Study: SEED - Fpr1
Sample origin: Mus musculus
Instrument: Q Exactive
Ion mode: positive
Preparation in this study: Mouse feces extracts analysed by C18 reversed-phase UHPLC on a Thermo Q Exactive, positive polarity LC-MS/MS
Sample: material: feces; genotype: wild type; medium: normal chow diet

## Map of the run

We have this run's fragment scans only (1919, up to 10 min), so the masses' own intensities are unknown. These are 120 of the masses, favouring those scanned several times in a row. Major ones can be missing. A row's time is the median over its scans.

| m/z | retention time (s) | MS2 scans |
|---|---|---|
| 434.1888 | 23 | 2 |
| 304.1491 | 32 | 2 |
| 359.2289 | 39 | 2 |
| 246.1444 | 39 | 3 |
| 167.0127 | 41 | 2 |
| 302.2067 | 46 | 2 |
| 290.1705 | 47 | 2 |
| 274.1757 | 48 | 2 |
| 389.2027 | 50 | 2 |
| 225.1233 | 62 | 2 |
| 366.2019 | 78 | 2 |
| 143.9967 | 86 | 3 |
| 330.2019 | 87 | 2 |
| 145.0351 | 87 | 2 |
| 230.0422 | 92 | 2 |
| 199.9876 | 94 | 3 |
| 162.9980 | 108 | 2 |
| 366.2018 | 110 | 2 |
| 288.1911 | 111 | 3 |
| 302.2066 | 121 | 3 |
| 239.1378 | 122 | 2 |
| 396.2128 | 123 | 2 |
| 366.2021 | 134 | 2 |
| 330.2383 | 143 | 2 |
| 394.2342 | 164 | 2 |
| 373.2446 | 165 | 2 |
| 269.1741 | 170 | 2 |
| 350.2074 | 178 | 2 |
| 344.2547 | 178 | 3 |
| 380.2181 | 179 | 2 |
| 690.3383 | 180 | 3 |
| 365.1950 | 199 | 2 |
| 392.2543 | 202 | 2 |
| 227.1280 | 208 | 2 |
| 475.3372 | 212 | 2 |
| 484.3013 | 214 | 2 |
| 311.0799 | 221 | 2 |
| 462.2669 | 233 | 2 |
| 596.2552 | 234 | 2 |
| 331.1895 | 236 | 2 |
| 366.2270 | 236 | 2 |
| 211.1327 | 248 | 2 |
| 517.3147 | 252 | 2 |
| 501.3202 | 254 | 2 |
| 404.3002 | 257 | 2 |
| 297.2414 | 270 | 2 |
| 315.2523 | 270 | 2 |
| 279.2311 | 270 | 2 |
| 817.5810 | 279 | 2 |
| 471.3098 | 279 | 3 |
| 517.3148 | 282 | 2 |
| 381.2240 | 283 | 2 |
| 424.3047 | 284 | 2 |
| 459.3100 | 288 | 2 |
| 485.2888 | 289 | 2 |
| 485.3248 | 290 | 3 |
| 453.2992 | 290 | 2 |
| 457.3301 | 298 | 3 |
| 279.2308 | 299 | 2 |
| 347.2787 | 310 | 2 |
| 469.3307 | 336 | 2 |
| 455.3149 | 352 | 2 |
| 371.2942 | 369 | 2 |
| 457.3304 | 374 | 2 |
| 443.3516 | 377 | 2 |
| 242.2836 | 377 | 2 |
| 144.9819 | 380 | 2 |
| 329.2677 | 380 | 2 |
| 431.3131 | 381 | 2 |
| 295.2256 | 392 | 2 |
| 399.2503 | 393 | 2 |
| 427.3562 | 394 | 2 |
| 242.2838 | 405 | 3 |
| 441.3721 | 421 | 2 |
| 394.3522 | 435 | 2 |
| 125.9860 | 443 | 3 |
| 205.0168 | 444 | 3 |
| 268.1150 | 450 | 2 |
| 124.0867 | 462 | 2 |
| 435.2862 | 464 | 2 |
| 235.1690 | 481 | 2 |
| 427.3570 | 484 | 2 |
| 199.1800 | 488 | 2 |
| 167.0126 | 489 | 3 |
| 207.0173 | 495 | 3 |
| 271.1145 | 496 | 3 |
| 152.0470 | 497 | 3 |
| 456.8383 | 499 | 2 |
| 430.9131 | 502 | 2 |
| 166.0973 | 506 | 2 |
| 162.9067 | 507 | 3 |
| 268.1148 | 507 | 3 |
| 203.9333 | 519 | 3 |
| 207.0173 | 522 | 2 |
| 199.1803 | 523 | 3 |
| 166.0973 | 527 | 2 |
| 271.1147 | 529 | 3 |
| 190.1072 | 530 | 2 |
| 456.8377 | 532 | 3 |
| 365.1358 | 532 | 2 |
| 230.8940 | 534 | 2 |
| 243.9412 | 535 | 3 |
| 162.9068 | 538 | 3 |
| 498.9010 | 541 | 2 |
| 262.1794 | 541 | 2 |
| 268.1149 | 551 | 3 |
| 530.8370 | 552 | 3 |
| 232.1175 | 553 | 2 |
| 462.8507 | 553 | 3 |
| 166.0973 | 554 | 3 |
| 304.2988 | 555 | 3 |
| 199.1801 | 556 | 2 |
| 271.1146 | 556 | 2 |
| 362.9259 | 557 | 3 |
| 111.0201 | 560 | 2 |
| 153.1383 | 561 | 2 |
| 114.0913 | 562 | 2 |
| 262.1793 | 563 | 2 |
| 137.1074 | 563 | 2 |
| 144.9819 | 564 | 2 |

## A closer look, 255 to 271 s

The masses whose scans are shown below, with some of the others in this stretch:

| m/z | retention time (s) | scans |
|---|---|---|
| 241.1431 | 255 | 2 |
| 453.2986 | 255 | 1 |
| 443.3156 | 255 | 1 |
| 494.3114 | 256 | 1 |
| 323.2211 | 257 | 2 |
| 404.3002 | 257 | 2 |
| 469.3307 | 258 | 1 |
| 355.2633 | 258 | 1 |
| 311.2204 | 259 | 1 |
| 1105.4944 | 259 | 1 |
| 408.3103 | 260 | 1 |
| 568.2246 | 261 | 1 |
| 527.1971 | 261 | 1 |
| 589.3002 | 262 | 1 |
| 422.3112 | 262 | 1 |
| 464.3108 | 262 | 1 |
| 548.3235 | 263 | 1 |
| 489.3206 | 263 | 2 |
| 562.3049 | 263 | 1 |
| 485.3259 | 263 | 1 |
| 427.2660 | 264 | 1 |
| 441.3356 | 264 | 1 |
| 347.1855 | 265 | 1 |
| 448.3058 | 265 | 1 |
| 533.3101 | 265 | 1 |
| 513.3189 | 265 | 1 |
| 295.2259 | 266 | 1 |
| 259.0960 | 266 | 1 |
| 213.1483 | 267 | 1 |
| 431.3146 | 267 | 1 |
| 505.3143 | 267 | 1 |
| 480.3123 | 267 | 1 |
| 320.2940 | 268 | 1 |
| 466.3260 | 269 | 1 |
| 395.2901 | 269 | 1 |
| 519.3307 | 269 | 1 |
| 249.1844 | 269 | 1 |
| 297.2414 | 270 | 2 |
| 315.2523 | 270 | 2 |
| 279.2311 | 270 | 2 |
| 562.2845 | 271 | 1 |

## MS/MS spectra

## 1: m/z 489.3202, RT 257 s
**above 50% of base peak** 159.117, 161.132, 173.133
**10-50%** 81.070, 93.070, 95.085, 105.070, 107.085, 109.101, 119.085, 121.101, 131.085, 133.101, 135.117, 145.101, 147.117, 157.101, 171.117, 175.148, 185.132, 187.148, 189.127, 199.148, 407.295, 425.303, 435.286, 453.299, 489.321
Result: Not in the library, but it fragments like a known compound (CC1CCC2(C(=O)O)CCC3(C)C(=CCC4C5(C)C(O)C(O)C(O)C(C)(C)C5CCC43C)C2C1(C)O) offset by -16.0313 = -CH4. So [M+H]+ of C29H44O6. Treat the relationship as a lead only.
Peak assignments: 489.321 = C29H45O6+ precursor; 453.299 = C29H41O4+ loss of 2 H2O; 425.303 = C28H41O3+ loss of CH2O2 + H2O; 407.295 = C28H39O2+; 199.148 = C15H19+; 189.127 = C13H17O+; 187.148 = C14H19+; 185.132 = C14H17+; 175.148 = C13H19+; 173.133 = C13H17+; 171.117 = C13H15+; 161.132 = C12H17+; 159.117 = C12H15+; 157.101 = C12H13+; 147.117 = C11H15+; 145.101 = C11H13+; 135.117 = C10H15+; 133.101 = C10H13+; 131.085 = C10H11+; 121.101 = C9H13+; 119.085 = C9H11+; 107.085 = C8H11+; 105.070 = C8H9+; 95.085 = C7H11+; 93.070 = C7H9+

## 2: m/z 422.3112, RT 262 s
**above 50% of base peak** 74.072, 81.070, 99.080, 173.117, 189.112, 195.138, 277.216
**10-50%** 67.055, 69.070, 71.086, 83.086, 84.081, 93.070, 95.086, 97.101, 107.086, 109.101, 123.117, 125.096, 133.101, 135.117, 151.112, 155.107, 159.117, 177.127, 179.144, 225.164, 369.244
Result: The ion is C21H44NO7+. Confidence 0.97. Likely class: Fatty Acyls.
Peak assignments: 277.216 = C18H29O2+; 225.164 = C17H21+; 195.138 = C12H19O2+; 189.112 = C9H17O4+; 179.144 = C12H19O+; 177.127 = C12H17O+; 173.117 = C9H17O3+; 159.117 = C12H15+; 155.107 = C9H15O2+; 151.112 = C10H15O+; 135.117 = C10H15+; 133.101 = C10H13+; 125.096 = C8H13O+; 123.117 = C9H15+; 109.101 = C8H13+; 107.086 = C8H11+; 99.080 = C6H11O+; 97.101 = C7H13+; 95.086 = C7H11+; 93.070 = C7H9+; 83.086 = C6H11+; 81.070 = C6H9+; 71.086 = C5H11+; 69.070 = C5H9+; 67.055 = C5H7+

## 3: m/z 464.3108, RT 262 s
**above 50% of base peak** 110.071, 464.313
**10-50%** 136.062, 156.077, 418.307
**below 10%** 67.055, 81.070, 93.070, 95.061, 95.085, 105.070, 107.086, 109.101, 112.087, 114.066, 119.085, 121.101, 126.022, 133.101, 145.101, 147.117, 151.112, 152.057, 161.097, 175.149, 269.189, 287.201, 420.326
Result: The ion is C25H42N3O5+. Confidence 0.96. Likely class: Carboxylic acids and derivatives. This scan alone may not settle the call.
Peak assignments: 464.313 = C25H42N3O5+ precursor; 418.307 = C24H40N3O3+ loss of CH2O2; 287.201 = C19H27O2+ loss of C6H15N3O3; 269.189 = C19H25O+ loss of C6H17N3O4; 175.149 = C13H19+; 161.097 = C11H13O+; 156.077 = C6H10N3O2+; 152.057 = C7H8N2O2+•; 151.112 = C10H15O+; 147.117 = C11H15+; 145.101 = C11H13+; 133.101 = C10H13+; 121.101 = C9H13+; 119.085 = C9H11+; 114.066 = C4H8N3O+; 112.087 = C5H10N3+; 110.071 = C5H8N3+; 109.101 = C8H13+; 107.086 = C8H11+; 105.070 = C8H9+; 95.085 = C7H11+; 95.061 = C5H7N2+; 93.070 = C7H9+; 81.070 = C6H9+; 67.055 = C5H7+

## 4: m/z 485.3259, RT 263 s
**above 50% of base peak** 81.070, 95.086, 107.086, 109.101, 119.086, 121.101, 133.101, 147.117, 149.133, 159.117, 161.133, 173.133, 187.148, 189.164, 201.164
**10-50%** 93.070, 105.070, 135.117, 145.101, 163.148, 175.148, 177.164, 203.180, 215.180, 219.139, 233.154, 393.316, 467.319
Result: Level 3: related to the [M+H-H2O]+ ion of Asiatic Acid, CC1CCC2(C(=O)O)CCC3(C)C(=CCC4C5(C)CC(O)C(O)C(C)(CO)C5CCC43C)C2C1C, with +O -H2 (+13.9793 Da). That gives C30H45O5+. Most simply CH2 oxidized to a carbonyl, position undetermined. The scaffold is a hypothesis.
Peak assignments: 233.154 = C15H21O2+; 219.139 = C14H19O2+; 215.180 = C16H23+; 203.180 = C15H23+; 201.164 = C15H21+; 189.164 = C14H21+; 187.148 = C14H19+; 177.164 = C13H21+; 175.148 = C13H19+; 173.133 = C13H17+; 163.148 = C12H19+; 161.133 = C12H17+; 159.117 = C12H15+; 149.133 = C11H17+; 147.117 = C11H15+; 145.101 = C11H13+; 135.117 = C10H15+; 133.101 = C10H13+; 121.101 = C9H13+; 119.086 = C9H11+; 109.101 = C8H13+; 107.086 = C8H11+; 105.070 = C8H9+; 95.086 = C7H11+; 93.070 = C7H9+; 81.070 = C6H9+

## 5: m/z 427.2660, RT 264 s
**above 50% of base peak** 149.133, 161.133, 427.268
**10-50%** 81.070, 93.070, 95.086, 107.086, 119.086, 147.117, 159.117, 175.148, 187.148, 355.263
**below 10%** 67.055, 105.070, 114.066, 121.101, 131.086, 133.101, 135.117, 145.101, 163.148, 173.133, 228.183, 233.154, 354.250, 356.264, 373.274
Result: Likely the lipid MG 18:1;O3 (C21H40O7, [M+Na]+). This ion alone may not settle the call. Confidence 0.78.
Peak assignments: 427.268 = C21H40NaO7+ precursor; 187.148 = C14H19+; 175.148 = C13H19+; 173.133 = C13H17+; 163.148 = C12H19+; 161.133 = C12H17+; 159.117 = C12H15+; 149.133 = C11H17+; 147.117 = C11H15+; 145.101 = C11H13+; 135.117 = C10H15+; 133.101 = C10H13+; 121.101 = C9H13+; 119.086 = C9H11+; 107.086 = C8H11+; 105.070 = C8H9+; 95.086 = C7H11+; 93.070 = C7H9+; 81.070 = C6H9+; 67.055 = C5H7+

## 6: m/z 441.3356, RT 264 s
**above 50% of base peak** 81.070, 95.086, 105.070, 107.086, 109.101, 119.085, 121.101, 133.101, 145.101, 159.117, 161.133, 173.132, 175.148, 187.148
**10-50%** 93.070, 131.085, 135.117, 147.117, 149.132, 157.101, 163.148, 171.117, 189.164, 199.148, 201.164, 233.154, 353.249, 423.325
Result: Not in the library, but it fragments like a known compound (CC(=CCCC(C)C1CCC2(C)C3=CCC4C(C)(C)C(=O)CCC4(C)C3CCC12C)C(=O)O) offset by -14.0157 = -CH2. Formula C29H44O3, [M+H]+. Suggests one CH2 fewer (demethylated form or lower homolog). Treat the relationship as a lead only.
Peak assignments: 423.325 = C29H43O2+ loss of H2O; 233.154 = C15H21O2+; 201.164 = C15H21+; 199.148 = C15H19+; 189.164 = C14H21+; 187.148 = C14H19+; 175.148 = C13H19+; 173.132 = C13H17+; 171.117 = C13H15+; 163.148 = C12H19+; 161.133 = C12H17+; 159.117 = C12H15+; 157.101 = C12H13+; 149.132 = C11H17+; 147.117 = C11H15+; 145.101 = C11H13+; 135.117 = C10H15+; 133.101 = C10H13+; 131.085 = C10H11+; 121.101 = C9H13+; 119.085 = C9H11+; 109.101 = C8H13+; 107.086 = C8H11+; 105.070 = C8H9+; 95.086 = C7H11+; 93.070 = C7H9+; 81.070 = C6H9+

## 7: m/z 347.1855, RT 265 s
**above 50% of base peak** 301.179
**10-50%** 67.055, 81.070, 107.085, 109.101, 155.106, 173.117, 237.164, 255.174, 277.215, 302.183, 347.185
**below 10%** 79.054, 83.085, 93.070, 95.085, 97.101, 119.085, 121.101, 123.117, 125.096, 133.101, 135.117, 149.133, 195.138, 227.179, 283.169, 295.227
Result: The ion is C20H27O5+. Confidence 1.00.
Peak assignments: 347.185 = C20H27O5+ precursor; 301.179 = C19H25O3+ loss of CH2O2; 283.169 = C19H23O2+ loss of CH2O2 + H2O; 255.174 = C18H23O+ loss of C2H4O4; 237.164 = C18H21+ loss of C2H6O5; 227.179 = C17H23+ loss of C3H4O5; 195.138 = C12H19O2+ loss of C8H8O3; 173.117 = C9H17O3+ loss of C11H10O2; 155.106 = C9H15O2+ loss of C11H12O3; 149.133 = C11H17+ loss of C9H10O5; 135.117 = C10H15+; 133.101 = C10H13+; 125.096 = C8H13O+; 123.117 = C9H15+; 121.101 = C9H13+; 119.085 = C9H11+; 109.101 = C8H13+; 107.085 = C8H11+; 97.101 = C7H13+; 95.085 = C7H11+; 93.070 = C7H9+; 83.085 = C6H11+; 81.070 = C6H9+; 79.054 = C6H7+; 67.055 = C5H7+

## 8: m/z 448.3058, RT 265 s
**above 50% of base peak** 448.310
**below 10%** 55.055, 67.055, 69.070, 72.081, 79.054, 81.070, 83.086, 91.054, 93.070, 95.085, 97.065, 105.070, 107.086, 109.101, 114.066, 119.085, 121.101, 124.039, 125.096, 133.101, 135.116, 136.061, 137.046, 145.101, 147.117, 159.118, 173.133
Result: Low-mass fragments fit 173.133 C13H17+, 159.118 C12H15+, 147.117 C11H15+, 145.101 C11H13+, 135.116 C10H15+, 133.101 C10H13+, 125.096 C8H13O+, 124.039 C6H6NO2+, 121.101 C9H13+, 119.085 C9H11+, 109.101 C8H13+, 107.086 C8H11+, 105.070 C8H9+, 97.065 C6H9O+, 95.085 C7H11+, 93.070 C7H9+, 91.054 C7H7+, 83.086 C6H11+, 81.070 C6H9+, 79.054 C6H7+, 72.081 C4H10N+, 69.070 C5H9+, 67.055 C5H7+, 55.055 C4H7+. Often a marker: 91.054 (benzyl or tropylium); isomers are possible.

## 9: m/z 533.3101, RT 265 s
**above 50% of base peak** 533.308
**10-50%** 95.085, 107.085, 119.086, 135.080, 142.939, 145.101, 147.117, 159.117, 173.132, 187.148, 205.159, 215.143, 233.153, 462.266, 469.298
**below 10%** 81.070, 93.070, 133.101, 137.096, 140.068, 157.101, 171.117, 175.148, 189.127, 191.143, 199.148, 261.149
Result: Low-mass fragments fit 173.132 C13H17+, 171.117 C13H15+, 159.117 C12H15+, 157.101 C12H13+, 147.117 C11H15+, 145.101 C11H13+, 135.080 C9H11O+, 133.101 C10H13+, 119.086 C9H11+, 107.085 C8H11+, 95.085 C7H11+, 93.070 C7H9+, 81.070 C6H9+.

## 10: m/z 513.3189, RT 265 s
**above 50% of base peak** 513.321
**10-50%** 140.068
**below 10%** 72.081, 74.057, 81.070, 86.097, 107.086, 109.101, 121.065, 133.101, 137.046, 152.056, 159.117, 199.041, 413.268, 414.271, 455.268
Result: Low-mass fragments fit 159.117 C12H15+, 133.101 C10H13+, 109.101 C8H13+, 107.086 C8H11+, 86.097 C5H12N+, 81.070 C6H9+, 72.081 C4H10N+. Often a marker: 86.097 (leucine or isoleucine immonium); isomers are possible.

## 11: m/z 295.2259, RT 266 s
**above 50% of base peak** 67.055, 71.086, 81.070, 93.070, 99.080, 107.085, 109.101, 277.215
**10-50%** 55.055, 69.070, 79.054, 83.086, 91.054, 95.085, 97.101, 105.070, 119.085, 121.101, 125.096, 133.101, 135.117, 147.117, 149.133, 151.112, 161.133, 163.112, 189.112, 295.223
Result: The ion is C18H31O3+. Confidence 1.00.
Peak assignments: 277.215 = C18H29O2+ loss of H2O; 163.112 = C11H15O+ loss of C7H16O2; 161.133 = C12H17+ loss of C6H14O3; 151.112 = C10H15O+ loss of C8H16O2; 149.133 = C11H17+ loss of C7H14O3; 147.117 = C11H15+ loss of C7H16O3; 135.117 = C10H15+ loss of C8H16O3; 133.101 = C10H13+ loss of C8H18O3; 125.096 = C8H13O+ loss of C10H18O2; 121.101 = C9H13+ loss of C9H18O3; 119.085 = C9H11+ loss of C9H20O3; 109.101 = C8H13+ loss of C10H18O3; 107.085 = C8H11+ loss of C10H20O3; 105.070 = C8H9+ loss of C10H22O3; 99.080 = C6H11O+ loss of C12H20O2; 97.101 = C7H13+ loss of C11H18O3; 95.085 = C7H11+; 93.070 = C7H9+; 91.054 = C7H7+; 83.086 = C6H11+; 81.070 = C6H9+; 79.054 = C6H7+; 71.086 = C5H11+; 69.070 = C5H9+; 67.055 = C5H7+; 55.055 = C4H7+

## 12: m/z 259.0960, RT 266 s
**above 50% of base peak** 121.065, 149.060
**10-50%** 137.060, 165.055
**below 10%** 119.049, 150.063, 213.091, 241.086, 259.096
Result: C15H14O4, seen as [M+H]+; assigned to O-Desmethylangolensin, CC(C(=O)c1ccc(O)cc1O)c1ccc(O)cc1. Confidence 0.97.
Peak assignments: 259.096 = C15H15O4+ precursor; 213.091 = C14H13O2+ loss of CH2O2; 165.055 = C9H9O3+ (*C(C)C(=O)c1ccc(O)cc1O); 149.060 = C9H9O2+ (*C(=O)C(C)c1ccc(O)cc1); 137.060 = C8H9O2+ loss of C7H6O2; 121.065 = C8H9O+ (*C(C)c1ccc(O)cc1); 119.049 = C8H7O+ loss of C7H8O3
Structure candidates for C15H14O4 [M+H]+, most likely first: O-Desmethylangolensin, CC(C(=O)c1ccc(O)cc1O)c1ccc(O)cc1 97%; not listed 3%

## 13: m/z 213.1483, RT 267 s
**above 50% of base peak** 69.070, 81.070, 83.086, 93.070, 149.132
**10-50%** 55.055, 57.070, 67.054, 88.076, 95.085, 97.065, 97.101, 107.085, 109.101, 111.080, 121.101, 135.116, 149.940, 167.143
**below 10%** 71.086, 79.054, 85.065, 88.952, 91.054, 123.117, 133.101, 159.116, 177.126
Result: Neutral formula C12H22O4 ([M+H-H2O]+); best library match Dodecanedioic acid, SMILES O=C(O)CCCCCCCCCCC(=O)O. Chain, branch and double-bond positions are not determined. Class: Lipids and lipid-like molecules / Fatty Acyls.
Peak assignments: 167.143 = C11H19O+ loss of CH2O2; 159.116 = C12H15+ loss of 3 H2O; 149.132 = C11H17+ loss of CH2O2 + H2O; 135.116 = C10H15+ loss of C2H6O3; 133.101 = C10H13+; 123.117 = C9H15+ loss of C3H6O3; 121.101 = C9H13+ loss of C3H8O3; 111.080 = C7H11O+ loss of C5H10O2; 109.101 = C8H13+ loss of C4H8O3; 107.085 = C8H11+ loss of C4H10O3; 97.101 = C7H13+ loss of C5H8O3; 97.065 = C6H9O+ loss of C6H12O2; 95.085 = C7H11+ loss of C5H10O3; 93.070 = C7H9+ loss of C5H12O3; 85.065 = C5H9O+ loss of C7H12O2; 83.086 = C6H11+ loss of C6H10O3; 81.070 = C6H9+ loss of C6H12O3; 79.054 = C6H7+ loss of C6H14O3; 71.086 = C5H11+ loss of C7H10O3; 69.070 = C5H9+ loss of C7H12O3; 67.054 = C5H7+ loss of C7H14O3; 57.070 = C4H9+ loss of C8H12O3; 55.055 = C4H7+ loss of C8H14O3

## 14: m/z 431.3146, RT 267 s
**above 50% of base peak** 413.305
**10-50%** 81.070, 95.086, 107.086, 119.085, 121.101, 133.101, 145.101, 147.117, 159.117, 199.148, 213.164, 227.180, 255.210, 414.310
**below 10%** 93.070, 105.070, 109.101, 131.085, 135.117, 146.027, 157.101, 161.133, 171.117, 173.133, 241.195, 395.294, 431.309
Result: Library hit: C(CCC(C)C1CCC2C3C(O)CC4CC(O)CCC4(C)C3CC(O)C12C)C(CO)C(=O)O; C27H46O6; [M+H-2H2O]+.
Peak assignments: 413.305 = C27H41O3+ loss of H2O; 395.294 = C27H39O2+ loss of 2 H2O; 255.210 = C19H27+ loss of C8H16O4; 241.195 = C18H25+ loss of C9H18O4; 227.180 = C17H23+; 213.164 = C16H21+; 199.148 = C15H19+; 173.133 = C13H17+; 171.117 = C13H15+; 161.133 = C12H17+; 159.117 = C12H15+; 157.101 = C12H13+; 147.117 = C11H15+; 145.101 = C11H13+; 135.117 = C10H15+; 133.101 = C10H13+; 131.085 = C10H11+; 121.101 = C9H13+; 119.085 = C9H11+; 109.101 = C8H13+; 107.086 = C8H11+; 105.070 = C8H9+; 95.086 = C7H11+

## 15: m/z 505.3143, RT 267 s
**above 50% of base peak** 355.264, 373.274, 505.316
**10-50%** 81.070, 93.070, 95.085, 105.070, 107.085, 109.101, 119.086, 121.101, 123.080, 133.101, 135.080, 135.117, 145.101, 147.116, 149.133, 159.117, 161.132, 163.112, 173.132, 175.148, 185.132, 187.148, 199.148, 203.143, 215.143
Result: Losses from the precursor: C5H8O4 to 373.274. Low-mass fragments fit 173.132 C13H17+, 163.112 C11H15O+, 161.132 C12H17+, 159.117 C12H15+, 149.133 C11H17+, 147.116 C11H15+, 145.101 C11H13+, 135.117 C10H15+, 133.101 C10H13+, 121.101 C9H13+, 119.086 C9H11+, 109.101 C8H13+, 107.085 C8H11+, 105.070 C8H9+, 95.085 C7H11+, 93.070 C7H9+, 81.070 C6H9+.

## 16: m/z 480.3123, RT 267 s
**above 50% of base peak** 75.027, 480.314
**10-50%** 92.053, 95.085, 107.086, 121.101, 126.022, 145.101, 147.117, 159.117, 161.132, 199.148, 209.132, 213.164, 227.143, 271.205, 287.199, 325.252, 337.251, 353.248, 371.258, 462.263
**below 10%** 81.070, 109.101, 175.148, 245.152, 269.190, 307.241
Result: Ion C27H46NO4S+, likely [M+H]+ of C27H45NO4S; structure open. Confidence 0.88.
Peak assignments: 480.314 = C27H46NO4S+ precursor; 371.258 = C24H35O3+; 353.248 = C24H33O2+; 337.251 = C24H33O+; 325.252 = C23H33O+; 287.199 = C19H27O2+ loss of C8H19NO2S; 271.205 = C19H27O+; 269.190 = C19H25O+; 245.152 = C16H21O2+; 227.143 = C16H19O+; 213.164 = C16H21+; 209.132 = C16H17+; 199.148 = C15H19+; 175.148 = C13H19+; 161.132 = C12H17+; 159.117 = C12H15+; 147.117 = C11H15+; 145.101 = C11H13+; 126.022 = C2H8NO3S+; 121.101 = C9H13+; 109.101 = C8H13+; 107.086 = C8H11+; 95.085 = C7H11+; 92.053 = C3H10NS+; 81.070 = C6H9+; 75.027 = C3H7S+
Structure candidates for C27H45NO4S [M+H]+, most likely first: CSCCNC(=O)CCC(C)C1CCC2C3C(O)CC4CC(O)CCC4(C)C3CC(=O)C12C (in silico) 22%; not listed 78%

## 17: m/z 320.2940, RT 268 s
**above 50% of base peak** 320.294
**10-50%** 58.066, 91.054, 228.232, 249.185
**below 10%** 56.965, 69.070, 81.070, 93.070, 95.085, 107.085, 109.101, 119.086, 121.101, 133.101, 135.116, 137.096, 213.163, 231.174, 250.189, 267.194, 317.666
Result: [M]+ of C21H38NO; probably benzyl-(12-hydroxydodecyl)-dimethylazanium, C[N+](C)(CCCCCCCCCCCCO)Cc1ccccc1 or a near isomer. Confidence 0.73. Likely class: Benzene and substituted derivatives.
Peak assignments: 320.294 = C21H38NO+ precursor; 228.232 = C14H30NO+ loss of C7H8; 135.116 = C10H15+ loss of C11H23NO; 121.101 = C9H13+ loss of C12H25NO; 107.085 = C8H11+; 95.085 = C7H11+; 93.070 = C7H9+; 91.054 = C7H7+; 81.070 = C6H9+; 58.066 = C3H8N+

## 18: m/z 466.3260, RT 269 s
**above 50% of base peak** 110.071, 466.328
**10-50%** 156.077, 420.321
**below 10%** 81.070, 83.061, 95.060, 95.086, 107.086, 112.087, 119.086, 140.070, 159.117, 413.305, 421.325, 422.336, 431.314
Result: The ion is C25H44N3O5+. Confidence 0.99.
Peak assignments: 466.328 = C25H44N3O5+ precursor; 422.336 = C24H44N3O3+ loss of CO2; 420.321 = C24H42N3O3+ loss of CH2O2; 156.077 = C6H10N3O2+; 140.070 = C7H10NO2+; 112.087 = C5H10N3+; 110.071 = C5H8N3+; 95.086 = C7H11+; 95.060 = C5H7N2+; 83.061 = C4H7N2+

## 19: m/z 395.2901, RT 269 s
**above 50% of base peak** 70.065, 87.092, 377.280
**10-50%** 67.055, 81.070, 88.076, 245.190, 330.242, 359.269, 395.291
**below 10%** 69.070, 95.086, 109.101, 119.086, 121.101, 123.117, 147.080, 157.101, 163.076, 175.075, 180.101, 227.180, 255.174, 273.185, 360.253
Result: Ion C22H39N2O4+, likely [M+H]+ of C22H38N2O4; structure open. Confidence 0.84.
Peak assignments: 395.291 = C22H39N2O4+ precursor; 377.280 = C22H37N2O3+ loss of H2O; 360.253 = C22H34NO3+ loss of H2O + NH3; 359.269 = C22H35N2O2+ loss of 2 H2O; 330.242 = C21H32NO2+; 245.190 = C17H25O+ loss of C5H14N2O3; 175.075 = C11H11O2+; 147.080 = C10H11O+; 123.117 = C9H15+; 119.086 = C9H11+; 109.101 = C8H13+; 95.086 = C7H11+; 88.076 = C4H10NO+; 87.092 = C4H11N2+; 81.070 = C6H9+; 70.065 = C4H8N+; 69.070 = C5H9+; 67.055 = C5H7+

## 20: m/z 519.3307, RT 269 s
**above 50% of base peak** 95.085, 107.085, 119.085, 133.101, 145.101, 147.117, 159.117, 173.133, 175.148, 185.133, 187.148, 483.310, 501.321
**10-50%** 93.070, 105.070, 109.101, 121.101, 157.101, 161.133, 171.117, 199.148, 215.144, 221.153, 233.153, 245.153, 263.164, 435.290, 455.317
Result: Best ion formula, uncertain: C30H47O7+. Confidence 0.88.
Peak assignments: 501.321 = C30H45O6+ loss of H2O; 483.310 = C30H43O5+ loss of 2 H2O; 455.317 = C29H43O4+ loss of CH2O2 + H2O; 435.290 = C29H39O3+; 263.164 = C16H23O3+; 245.153 = C16H21O2+; 233.153 = C15H21O2+; 221.153 = C14H21O2+; 215.144 = C15H19O+; 199.148 = C15H19+; 187.148 = C14H19+; 185.133 = C14H17+; 175.148 = C13H19+; 173.133 = C13H17+; 171.117 = C13H15+; 161.133 = C12H17+; 159.117 = C12H15+; 157.101 = C12H13+; 147.117 = C11H15+; 145.101 = C11H13+; 133.101 = C10H13+; 121.101 = C9H13+; 119.085 = C9H11+; 109.101 = C8H13+; 107.085 = C8H11+; 105.070 = C8H9+; 95.085 = C7H11+; 93.070 = C7H9+

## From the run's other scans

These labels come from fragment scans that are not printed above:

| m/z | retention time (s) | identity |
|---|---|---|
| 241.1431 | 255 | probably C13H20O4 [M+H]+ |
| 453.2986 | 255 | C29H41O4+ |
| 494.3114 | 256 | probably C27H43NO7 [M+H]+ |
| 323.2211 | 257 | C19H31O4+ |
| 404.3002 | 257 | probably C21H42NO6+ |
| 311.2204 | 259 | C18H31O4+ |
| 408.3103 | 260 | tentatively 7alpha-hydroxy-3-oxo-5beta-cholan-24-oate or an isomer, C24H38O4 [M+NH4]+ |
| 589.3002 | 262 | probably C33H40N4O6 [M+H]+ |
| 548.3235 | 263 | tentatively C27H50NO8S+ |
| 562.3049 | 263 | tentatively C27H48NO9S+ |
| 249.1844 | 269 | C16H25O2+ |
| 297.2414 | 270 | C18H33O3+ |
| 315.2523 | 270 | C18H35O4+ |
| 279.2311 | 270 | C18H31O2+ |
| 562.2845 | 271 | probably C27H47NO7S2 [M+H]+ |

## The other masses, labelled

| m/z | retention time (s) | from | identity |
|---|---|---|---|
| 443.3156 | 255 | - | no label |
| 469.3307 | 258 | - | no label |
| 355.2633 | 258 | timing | probably [M+H-2H2O]+ of the molecule that gives 408.3103 (tentatively 7alpha-hydroxy-3-oxo-5beta-cholan-24-oate or an isomer) |
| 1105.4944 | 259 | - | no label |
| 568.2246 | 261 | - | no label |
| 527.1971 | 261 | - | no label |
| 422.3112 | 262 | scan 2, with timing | probably [M+NH4]+ of the molecule that gives 427.2660 (likely MG 18:1;O3) |
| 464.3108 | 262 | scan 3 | probably C25H42N3O5+ |
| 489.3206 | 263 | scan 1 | probably C29H44O6 [M+H]+ |
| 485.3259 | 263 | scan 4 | C30H45O5+ |
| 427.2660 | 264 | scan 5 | likely MG 18:1;O3, C21H40O7 [M+Na]+ |
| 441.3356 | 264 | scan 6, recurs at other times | probably C29H44O3 [M+H]+ (perhaps background, or a peak's tail) |
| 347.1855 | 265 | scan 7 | C20H27O5+ |
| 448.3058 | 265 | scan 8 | no label |
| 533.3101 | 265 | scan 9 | no label |
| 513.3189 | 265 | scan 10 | no label |
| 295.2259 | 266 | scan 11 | C18H31O3+ |
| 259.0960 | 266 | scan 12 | O-Desmethylangolensin, C15H14O4 [M+H]+ |
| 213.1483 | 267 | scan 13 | putatively Dodecanedioic acid or an isomer, C12H22O4 [M+H-H2O]+ |
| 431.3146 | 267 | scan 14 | putatively CC(CCCC(CO)C(=O)O)C1CCC2C3C(O)CC4CC(O)CCC4(C)C3CC(O)C12C, C27H46O6 [M+H-2H2O]+ |
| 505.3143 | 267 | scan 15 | no label |
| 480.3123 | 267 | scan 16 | probably C27H45NO4S [M+H]+ |
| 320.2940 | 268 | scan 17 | likely benzyl-(12-hydroxydodecyl)-dimethylazanium or an isomer, C21H38NO [M]+, usually a lab contaminant |
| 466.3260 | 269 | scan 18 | C25H44N3O5+ |
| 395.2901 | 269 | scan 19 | probably C22H38N2O4 [M+H]+ |
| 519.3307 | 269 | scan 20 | tentatively C30H47O7+ |

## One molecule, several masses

- At 260 s, 2 masses probably come from one molecule, tentatively 7alpha-hydroxy-3-oxo-5beta-cholan-24-oate or an isomer (C24H38O4): 408.3103 [M+NH4]+ and 355.2633 [M+H-2H2O]+.
- At 264 s, 2 masses probably come from one molecule, likely MG 18:1;O3 (C21H40O7): 427.2660 [M+Na]+ and 422.3112 [M+NH4]+.